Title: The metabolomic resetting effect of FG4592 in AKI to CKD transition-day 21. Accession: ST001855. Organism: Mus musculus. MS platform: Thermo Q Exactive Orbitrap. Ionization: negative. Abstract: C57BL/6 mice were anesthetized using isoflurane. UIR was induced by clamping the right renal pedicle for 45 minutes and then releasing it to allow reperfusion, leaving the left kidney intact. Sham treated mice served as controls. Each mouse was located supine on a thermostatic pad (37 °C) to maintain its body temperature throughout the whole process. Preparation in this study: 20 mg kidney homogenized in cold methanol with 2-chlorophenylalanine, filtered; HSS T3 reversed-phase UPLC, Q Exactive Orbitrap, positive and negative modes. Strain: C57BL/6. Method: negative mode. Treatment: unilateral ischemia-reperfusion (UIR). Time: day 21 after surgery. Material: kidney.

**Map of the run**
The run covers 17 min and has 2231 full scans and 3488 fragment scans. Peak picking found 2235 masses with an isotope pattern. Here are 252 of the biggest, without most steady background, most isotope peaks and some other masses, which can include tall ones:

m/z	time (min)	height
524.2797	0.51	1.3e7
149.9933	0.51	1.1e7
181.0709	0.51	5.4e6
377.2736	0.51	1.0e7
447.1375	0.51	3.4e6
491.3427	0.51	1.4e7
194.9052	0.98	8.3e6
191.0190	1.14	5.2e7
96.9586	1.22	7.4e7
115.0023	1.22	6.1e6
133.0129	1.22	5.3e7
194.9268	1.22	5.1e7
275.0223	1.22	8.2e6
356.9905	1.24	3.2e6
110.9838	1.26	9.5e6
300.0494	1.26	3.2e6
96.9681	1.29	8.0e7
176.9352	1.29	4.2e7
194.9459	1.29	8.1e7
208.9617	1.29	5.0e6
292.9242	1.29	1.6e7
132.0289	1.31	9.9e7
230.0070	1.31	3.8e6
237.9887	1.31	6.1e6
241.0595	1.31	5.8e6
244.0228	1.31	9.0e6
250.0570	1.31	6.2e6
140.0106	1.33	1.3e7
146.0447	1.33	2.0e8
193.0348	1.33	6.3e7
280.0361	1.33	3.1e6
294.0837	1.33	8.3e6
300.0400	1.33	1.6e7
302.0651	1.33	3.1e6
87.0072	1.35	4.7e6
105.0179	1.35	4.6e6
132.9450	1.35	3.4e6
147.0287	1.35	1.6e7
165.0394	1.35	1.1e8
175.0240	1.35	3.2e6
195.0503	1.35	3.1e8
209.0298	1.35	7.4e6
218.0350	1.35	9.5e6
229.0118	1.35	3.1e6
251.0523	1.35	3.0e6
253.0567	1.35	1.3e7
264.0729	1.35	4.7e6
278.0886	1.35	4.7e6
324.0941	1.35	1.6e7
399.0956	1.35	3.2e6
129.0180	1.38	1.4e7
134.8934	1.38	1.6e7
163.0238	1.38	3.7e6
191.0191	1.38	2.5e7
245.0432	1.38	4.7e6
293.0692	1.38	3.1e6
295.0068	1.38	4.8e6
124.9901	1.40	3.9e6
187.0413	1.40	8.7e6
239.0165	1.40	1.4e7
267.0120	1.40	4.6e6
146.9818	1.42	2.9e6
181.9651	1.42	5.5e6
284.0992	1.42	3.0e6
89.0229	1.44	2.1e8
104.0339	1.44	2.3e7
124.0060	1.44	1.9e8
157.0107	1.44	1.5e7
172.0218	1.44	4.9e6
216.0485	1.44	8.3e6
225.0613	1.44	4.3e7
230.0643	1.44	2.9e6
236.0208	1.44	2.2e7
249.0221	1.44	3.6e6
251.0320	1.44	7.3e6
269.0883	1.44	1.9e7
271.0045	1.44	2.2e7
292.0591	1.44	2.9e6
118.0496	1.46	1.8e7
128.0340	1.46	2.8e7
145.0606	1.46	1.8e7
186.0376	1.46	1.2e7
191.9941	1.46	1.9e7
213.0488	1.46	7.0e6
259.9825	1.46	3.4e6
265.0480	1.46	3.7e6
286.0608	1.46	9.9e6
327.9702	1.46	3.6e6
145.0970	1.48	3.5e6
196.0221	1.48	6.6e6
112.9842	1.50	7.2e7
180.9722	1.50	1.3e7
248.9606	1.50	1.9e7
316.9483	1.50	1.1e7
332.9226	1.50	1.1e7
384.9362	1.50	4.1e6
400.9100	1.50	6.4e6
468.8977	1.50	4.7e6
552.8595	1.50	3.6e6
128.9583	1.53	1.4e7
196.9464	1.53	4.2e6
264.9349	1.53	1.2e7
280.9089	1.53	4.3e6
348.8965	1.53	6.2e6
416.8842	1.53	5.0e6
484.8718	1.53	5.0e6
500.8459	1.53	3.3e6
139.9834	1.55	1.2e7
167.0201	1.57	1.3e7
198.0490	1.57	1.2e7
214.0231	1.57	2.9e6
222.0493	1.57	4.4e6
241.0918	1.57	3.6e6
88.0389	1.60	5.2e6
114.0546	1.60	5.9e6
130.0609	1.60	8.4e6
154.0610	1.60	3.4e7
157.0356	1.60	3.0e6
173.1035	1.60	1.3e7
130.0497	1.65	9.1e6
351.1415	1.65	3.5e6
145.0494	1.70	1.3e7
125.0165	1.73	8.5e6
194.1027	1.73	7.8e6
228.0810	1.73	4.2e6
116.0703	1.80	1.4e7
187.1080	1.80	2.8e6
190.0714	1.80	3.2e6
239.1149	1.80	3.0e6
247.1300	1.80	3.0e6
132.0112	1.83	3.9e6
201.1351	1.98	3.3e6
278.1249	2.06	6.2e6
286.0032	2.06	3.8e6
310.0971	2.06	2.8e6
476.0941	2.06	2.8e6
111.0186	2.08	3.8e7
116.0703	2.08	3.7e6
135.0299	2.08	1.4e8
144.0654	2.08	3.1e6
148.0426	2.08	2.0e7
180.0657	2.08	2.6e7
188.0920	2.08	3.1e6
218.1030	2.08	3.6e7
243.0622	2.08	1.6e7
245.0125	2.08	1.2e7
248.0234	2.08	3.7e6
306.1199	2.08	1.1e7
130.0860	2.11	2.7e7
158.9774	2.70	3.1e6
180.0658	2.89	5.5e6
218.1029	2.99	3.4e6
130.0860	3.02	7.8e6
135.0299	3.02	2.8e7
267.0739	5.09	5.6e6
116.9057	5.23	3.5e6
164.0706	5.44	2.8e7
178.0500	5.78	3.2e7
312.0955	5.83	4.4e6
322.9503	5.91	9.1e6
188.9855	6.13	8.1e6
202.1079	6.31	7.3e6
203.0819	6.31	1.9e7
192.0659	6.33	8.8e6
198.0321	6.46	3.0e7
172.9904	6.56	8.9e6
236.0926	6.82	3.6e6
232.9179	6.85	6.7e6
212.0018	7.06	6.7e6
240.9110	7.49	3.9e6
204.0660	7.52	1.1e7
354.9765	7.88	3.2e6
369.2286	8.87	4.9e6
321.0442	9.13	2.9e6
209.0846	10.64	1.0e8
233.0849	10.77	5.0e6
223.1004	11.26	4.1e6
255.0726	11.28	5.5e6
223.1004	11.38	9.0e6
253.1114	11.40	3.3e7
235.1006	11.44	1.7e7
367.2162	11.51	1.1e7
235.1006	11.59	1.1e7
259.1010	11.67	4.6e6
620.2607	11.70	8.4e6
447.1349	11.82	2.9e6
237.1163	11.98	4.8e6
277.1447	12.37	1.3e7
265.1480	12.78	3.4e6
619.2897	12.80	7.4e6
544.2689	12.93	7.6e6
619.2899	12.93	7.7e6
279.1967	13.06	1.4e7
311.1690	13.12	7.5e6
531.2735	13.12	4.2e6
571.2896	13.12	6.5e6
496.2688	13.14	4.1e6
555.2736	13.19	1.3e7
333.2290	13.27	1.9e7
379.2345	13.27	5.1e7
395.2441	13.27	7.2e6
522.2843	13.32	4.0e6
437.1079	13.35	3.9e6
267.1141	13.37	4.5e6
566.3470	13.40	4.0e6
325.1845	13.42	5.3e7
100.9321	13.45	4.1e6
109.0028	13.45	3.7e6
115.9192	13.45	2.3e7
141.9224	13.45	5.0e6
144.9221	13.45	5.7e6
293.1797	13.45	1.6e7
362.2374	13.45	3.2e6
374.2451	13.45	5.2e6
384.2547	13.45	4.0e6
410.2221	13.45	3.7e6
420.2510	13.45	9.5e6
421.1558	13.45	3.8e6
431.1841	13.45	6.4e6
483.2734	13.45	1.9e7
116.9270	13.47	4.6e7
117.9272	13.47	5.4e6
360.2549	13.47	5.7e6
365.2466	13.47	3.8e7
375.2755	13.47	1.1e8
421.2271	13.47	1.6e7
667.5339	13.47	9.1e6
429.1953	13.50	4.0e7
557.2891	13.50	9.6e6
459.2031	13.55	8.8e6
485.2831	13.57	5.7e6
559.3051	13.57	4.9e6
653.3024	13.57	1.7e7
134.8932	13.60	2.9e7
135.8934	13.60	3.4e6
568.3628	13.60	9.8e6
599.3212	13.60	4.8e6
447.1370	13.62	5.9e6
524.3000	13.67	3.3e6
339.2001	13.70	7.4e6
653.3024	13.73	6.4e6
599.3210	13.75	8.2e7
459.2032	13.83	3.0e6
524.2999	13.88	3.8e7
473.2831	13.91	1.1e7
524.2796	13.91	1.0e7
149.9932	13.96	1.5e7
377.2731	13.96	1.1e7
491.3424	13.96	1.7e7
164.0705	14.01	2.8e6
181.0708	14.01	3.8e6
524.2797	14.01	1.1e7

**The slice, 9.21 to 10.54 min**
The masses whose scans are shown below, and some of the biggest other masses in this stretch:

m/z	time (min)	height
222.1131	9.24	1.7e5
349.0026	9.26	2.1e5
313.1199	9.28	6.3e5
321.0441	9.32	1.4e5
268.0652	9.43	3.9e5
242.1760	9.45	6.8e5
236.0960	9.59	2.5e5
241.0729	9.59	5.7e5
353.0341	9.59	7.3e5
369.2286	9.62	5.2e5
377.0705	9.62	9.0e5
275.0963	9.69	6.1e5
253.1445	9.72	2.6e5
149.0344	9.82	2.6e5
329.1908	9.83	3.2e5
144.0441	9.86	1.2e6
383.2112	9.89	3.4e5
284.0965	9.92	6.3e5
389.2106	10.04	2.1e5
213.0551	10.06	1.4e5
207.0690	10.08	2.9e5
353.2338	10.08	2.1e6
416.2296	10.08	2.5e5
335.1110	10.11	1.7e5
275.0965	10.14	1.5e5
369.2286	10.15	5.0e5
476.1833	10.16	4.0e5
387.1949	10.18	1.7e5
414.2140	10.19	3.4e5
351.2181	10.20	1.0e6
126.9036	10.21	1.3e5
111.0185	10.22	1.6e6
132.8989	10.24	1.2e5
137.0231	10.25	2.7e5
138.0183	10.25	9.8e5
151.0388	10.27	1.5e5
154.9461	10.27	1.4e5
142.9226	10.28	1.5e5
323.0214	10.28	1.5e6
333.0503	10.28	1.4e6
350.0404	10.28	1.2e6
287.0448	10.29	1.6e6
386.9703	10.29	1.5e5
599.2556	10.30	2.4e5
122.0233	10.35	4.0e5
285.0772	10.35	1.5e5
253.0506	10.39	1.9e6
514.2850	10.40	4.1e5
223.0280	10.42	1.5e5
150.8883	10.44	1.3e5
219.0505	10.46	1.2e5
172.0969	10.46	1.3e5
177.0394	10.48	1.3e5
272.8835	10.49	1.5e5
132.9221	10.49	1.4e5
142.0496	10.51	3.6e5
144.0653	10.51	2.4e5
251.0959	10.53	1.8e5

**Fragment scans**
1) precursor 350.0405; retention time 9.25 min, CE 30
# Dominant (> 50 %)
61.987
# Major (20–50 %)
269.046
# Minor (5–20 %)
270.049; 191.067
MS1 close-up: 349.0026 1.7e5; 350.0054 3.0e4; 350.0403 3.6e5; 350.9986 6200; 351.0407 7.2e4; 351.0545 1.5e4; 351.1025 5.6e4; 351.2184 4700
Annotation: Precursor ion composition C15H10F2N3O3S-; no structure assigned.
Peak assignments:
  m/z 191.067 C12H9F2- loss of C3HN3O3S

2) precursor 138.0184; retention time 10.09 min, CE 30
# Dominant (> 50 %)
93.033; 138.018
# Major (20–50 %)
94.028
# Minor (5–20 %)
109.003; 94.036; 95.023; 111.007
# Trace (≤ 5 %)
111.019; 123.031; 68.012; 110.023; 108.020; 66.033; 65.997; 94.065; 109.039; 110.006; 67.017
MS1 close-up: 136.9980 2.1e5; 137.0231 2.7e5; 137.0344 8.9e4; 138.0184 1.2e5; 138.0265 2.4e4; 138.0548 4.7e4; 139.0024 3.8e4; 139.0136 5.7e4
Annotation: Composition C6H4NO3-; not identified further. The spectrum may be mixed.

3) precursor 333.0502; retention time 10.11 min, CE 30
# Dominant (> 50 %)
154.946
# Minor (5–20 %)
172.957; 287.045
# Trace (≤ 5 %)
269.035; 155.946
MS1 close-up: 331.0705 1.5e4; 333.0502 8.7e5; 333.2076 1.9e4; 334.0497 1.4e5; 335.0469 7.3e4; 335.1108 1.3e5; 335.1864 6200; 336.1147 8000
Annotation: Reads as inorganic or metal-containing ion.

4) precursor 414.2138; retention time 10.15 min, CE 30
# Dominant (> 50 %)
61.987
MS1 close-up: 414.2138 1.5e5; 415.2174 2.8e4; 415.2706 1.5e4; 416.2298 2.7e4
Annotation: Candidate ion formulas, none certain: C20H32NO8-, score 0.09.

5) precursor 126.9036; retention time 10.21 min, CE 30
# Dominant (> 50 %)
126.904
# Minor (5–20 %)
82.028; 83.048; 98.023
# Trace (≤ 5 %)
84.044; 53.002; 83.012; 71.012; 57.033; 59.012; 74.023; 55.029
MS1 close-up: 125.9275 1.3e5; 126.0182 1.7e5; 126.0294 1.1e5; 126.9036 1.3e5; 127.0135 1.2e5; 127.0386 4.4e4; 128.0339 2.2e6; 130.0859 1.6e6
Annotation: Unassigned. The spectrum may be mixed.

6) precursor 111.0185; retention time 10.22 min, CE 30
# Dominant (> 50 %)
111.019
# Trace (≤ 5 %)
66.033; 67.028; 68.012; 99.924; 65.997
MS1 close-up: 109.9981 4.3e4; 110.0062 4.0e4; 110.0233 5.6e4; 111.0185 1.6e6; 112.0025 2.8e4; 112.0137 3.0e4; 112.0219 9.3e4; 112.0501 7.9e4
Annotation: C4H3N2O2-; most likely C4H4N2O2 as [M-H]-. No structure assigned.

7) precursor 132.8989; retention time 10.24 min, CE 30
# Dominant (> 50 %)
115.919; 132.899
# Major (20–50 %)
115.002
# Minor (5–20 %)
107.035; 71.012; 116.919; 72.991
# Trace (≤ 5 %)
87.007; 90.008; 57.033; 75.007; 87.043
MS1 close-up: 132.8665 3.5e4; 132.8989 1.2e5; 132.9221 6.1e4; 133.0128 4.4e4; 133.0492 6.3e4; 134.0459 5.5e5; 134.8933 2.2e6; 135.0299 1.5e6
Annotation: No confident match or formula. The spectrum may be mixed.

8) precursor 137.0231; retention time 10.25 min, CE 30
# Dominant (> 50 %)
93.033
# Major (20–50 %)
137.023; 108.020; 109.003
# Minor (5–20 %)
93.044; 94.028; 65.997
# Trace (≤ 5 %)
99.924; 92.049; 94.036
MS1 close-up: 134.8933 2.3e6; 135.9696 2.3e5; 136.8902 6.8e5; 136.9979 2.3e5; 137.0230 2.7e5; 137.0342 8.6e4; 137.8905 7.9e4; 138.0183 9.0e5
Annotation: C7H5O3-; most likely C7H6O3 as [M-H]-. No structure assigned. This scan alone may not settle the call. The spectrum may be mixed.
Peak assignments:
  m/z 137.023 C7H5O3- precursor
  m/z 93.033 C6H5O- loss of CO2
Candidates for C7H6O3 [M-H]-, with the chance of each:
  43% 4-Hydroxybenzoic acid, O=C(O)c1ccc(O)cc1
  13% Salicylic acid, O=C(O)c1ccccc1O
  3% 3-oxocyclohexa-1,4-diene-1-carboxylic acid, O=C1C=CCC(C(=O)O)=C1
  41% not listed

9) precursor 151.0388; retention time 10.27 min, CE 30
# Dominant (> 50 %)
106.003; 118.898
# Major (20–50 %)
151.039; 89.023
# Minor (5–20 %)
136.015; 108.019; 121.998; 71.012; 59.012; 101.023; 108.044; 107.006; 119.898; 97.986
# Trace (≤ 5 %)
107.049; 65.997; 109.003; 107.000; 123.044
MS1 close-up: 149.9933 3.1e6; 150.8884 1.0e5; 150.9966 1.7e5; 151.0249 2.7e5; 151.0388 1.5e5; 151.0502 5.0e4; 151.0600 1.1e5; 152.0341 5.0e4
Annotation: Small ions: 71.012 C3H3O2-, 59.012 C2H3O2-. The spectrum may be mixed.

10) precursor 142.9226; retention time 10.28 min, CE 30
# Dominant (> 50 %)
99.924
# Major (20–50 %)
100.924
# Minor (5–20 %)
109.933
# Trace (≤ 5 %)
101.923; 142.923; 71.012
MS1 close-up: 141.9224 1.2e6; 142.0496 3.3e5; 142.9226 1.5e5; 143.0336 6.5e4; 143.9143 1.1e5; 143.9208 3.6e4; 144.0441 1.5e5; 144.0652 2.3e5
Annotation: Reads as inorganic or metal-containing ion.

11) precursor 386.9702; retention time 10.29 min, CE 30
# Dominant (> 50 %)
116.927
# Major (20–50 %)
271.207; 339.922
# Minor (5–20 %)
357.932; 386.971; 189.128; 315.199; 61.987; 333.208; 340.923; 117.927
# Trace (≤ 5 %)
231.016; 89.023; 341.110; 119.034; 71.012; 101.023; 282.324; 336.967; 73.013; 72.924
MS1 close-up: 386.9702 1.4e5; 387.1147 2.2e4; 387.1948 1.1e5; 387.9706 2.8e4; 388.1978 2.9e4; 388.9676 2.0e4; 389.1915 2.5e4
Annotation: Reads as inorganic or metal-containing ion.

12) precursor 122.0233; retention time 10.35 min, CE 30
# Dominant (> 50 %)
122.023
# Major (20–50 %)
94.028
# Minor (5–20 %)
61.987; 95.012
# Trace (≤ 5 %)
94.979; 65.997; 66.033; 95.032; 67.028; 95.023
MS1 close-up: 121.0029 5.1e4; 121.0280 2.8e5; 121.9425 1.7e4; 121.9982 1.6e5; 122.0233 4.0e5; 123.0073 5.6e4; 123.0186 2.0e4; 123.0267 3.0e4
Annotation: Composition C6H4NO2-; not identified further.
Peak assignments:
  m/z 122.023 C6H4NO2- precursor
  m/z 95.012 C5H3O2- loss of HCN
  m/z 94.028 C5H4NO- loss of CO
  m/z 66.033 C4H4N- loss of C2O2
  m/z 65.997 C3NO- loss of C3H4O

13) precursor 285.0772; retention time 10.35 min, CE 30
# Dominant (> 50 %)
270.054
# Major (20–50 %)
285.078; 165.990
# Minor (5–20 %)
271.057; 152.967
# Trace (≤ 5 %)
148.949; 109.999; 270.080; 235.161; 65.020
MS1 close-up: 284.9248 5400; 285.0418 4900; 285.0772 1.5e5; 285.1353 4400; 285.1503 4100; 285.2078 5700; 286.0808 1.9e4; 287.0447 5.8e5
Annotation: Likely iron adduct ion: FeC13H20NONa-.

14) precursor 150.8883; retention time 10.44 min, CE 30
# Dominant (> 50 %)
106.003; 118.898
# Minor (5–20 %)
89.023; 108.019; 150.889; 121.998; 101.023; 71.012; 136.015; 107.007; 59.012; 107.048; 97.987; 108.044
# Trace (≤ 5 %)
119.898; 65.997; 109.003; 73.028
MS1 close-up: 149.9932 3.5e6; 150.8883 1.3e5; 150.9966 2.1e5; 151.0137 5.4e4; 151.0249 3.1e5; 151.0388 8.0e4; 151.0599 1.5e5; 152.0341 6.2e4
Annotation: Not annotated. The spectrum may be mixed.

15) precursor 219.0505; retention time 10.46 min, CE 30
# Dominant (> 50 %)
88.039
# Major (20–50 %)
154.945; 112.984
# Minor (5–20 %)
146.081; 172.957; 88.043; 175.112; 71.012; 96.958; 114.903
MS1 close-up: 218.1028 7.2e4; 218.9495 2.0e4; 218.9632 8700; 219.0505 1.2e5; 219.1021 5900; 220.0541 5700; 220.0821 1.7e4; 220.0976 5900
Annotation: Small ions: 88.039 C3H6NO2-, 71.012 C3H3O2-.

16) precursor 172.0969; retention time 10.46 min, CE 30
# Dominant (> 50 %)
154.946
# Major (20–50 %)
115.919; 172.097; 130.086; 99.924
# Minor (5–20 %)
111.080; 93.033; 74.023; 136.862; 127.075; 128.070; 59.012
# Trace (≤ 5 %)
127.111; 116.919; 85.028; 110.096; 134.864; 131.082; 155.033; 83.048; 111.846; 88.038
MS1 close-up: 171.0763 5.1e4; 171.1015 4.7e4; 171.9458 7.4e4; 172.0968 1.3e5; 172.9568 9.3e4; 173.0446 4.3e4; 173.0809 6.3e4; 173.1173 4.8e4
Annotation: C8H14NO3-; most likely C8H15NO3 as [M-H]-. No structure assigned. Much of the strong signal is not assigned to this ion.

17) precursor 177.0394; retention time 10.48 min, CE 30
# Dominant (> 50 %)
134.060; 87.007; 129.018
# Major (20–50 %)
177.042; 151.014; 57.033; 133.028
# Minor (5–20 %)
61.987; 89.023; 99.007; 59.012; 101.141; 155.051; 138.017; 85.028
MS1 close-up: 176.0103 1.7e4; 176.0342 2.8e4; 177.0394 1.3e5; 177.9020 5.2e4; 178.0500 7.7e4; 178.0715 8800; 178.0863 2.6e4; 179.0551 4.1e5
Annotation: Composition C6H9O6-; not identified further.
Peak assignments:
  m/z 129.018 C5H5O4- loss of CH4O2
  m/z 99.007 C4H3O3- loss of C2H6O3
  m/z 89.023 C3H5O3- loss of C3H4O3
  m/z 87.007 C3H3O3- loss of C3H6O3
  m/z 85.028 C4H5O2- loss of C2H4O4
  m/z 59.012 C2H3O2- loss of C4H6O4
  m/z 57.033 C3H5O- loss of C3H4O5

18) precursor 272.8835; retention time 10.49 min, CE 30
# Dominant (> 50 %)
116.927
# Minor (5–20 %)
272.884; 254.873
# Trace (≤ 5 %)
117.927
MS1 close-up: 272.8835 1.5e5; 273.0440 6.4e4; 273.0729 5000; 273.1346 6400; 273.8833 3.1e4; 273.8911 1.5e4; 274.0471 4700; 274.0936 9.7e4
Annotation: Reads as inorganic or metal-containing ion.

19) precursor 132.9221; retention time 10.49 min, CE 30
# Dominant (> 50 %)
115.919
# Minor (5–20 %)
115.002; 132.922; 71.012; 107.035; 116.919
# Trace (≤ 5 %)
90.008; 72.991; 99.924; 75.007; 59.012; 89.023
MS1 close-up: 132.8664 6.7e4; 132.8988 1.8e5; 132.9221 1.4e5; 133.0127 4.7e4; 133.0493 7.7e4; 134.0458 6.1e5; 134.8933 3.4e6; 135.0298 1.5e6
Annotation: No confident match or formula. The spectrum may be mixed.

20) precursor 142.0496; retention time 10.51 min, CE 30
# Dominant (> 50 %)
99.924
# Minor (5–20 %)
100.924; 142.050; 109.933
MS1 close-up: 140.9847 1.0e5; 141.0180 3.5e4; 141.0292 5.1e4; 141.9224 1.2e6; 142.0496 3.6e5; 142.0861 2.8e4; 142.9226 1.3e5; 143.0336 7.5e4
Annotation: Reads as inorganic or metal-containing ion. The spectrum may be mixed.

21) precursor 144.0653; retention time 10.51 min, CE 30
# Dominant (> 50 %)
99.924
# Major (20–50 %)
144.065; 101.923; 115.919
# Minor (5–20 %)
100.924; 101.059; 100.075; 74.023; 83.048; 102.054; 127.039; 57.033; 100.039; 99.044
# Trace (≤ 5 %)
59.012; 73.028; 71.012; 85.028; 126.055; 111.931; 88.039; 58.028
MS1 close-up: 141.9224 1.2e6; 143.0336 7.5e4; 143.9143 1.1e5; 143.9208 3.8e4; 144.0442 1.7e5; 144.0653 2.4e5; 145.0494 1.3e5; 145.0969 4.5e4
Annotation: Composition C6H10NO3-; not identified further. The spectrum may be mixed.

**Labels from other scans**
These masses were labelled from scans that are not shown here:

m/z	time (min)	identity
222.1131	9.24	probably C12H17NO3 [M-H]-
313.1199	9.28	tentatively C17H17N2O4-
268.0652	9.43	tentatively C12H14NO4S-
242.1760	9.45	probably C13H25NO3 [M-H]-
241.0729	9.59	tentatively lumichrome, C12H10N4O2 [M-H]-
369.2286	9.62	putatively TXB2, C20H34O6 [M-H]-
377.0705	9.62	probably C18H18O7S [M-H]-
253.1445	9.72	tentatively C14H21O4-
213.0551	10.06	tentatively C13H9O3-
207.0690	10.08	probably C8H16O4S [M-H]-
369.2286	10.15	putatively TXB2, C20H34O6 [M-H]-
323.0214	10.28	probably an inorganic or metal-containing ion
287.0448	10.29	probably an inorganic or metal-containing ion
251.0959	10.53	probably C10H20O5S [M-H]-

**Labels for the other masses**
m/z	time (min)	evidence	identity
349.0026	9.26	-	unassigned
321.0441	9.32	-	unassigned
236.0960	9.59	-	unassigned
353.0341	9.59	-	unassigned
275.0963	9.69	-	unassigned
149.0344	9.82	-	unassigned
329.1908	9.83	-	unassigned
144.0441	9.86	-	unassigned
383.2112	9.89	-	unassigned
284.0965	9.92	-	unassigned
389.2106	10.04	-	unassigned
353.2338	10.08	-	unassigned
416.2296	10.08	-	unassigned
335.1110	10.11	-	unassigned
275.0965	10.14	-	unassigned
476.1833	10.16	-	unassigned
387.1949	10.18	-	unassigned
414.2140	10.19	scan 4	unassigned
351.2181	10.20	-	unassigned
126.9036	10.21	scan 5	unassigned
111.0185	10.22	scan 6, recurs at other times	probably C4H4N2O2 [M-H]- (perhaps background, or a peak's tail)
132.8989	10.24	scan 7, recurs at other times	unassigned (perhaps background, or a peak's tail)
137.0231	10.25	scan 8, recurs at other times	probably C7H6O3 [M-H]- (the spectrum may be mixed) (perhaps background, or a peak's tail)
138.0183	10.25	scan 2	probably C6H4NO3- (the spectrum may be mixed)
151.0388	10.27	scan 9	unassigned
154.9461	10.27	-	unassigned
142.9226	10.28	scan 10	probably an inorganic or metal-containing ion
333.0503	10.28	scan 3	probably an inorganic or metal-containing ion
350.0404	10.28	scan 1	C15H10F2N3O3S-
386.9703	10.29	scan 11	probably an inorganic or metal-containing ion
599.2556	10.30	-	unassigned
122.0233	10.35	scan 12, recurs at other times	C6H4NO2- (perhaps background, or a peak's tail)
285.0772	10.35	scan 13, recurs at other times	probably an iron adduct ion (perhaps background, or a peak's tail)
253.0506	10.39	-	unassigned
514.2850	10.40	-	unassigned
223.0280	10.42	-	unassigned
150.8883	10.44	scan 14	unassigned
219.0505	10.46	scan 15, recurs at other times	unassigned (perhaps background, or a peak's tail)
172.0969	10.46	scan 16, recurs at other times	probably C8H15NO3 [M-H]- (the spectrum may be mixed) (perhaps background, or a peak's tail)
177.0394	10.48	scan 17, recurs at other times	C6H9O6- (perhaps background, or a peak's tail)
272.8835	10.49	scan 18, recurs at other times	probably an inorganic or metal-containing ion (perhaps background, or a peak's tail)
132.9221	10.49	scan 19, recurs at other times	unassigned (perhaps background, or a peak's tail)
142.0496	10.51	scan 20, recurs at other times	probably an inorganic or metal-containing ion (perhaps background, or a peak's tail)
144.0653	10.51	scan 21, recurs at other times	probably C6H10NO3- (the spectrum may be mixed) (perhaps background, or a peak's tail)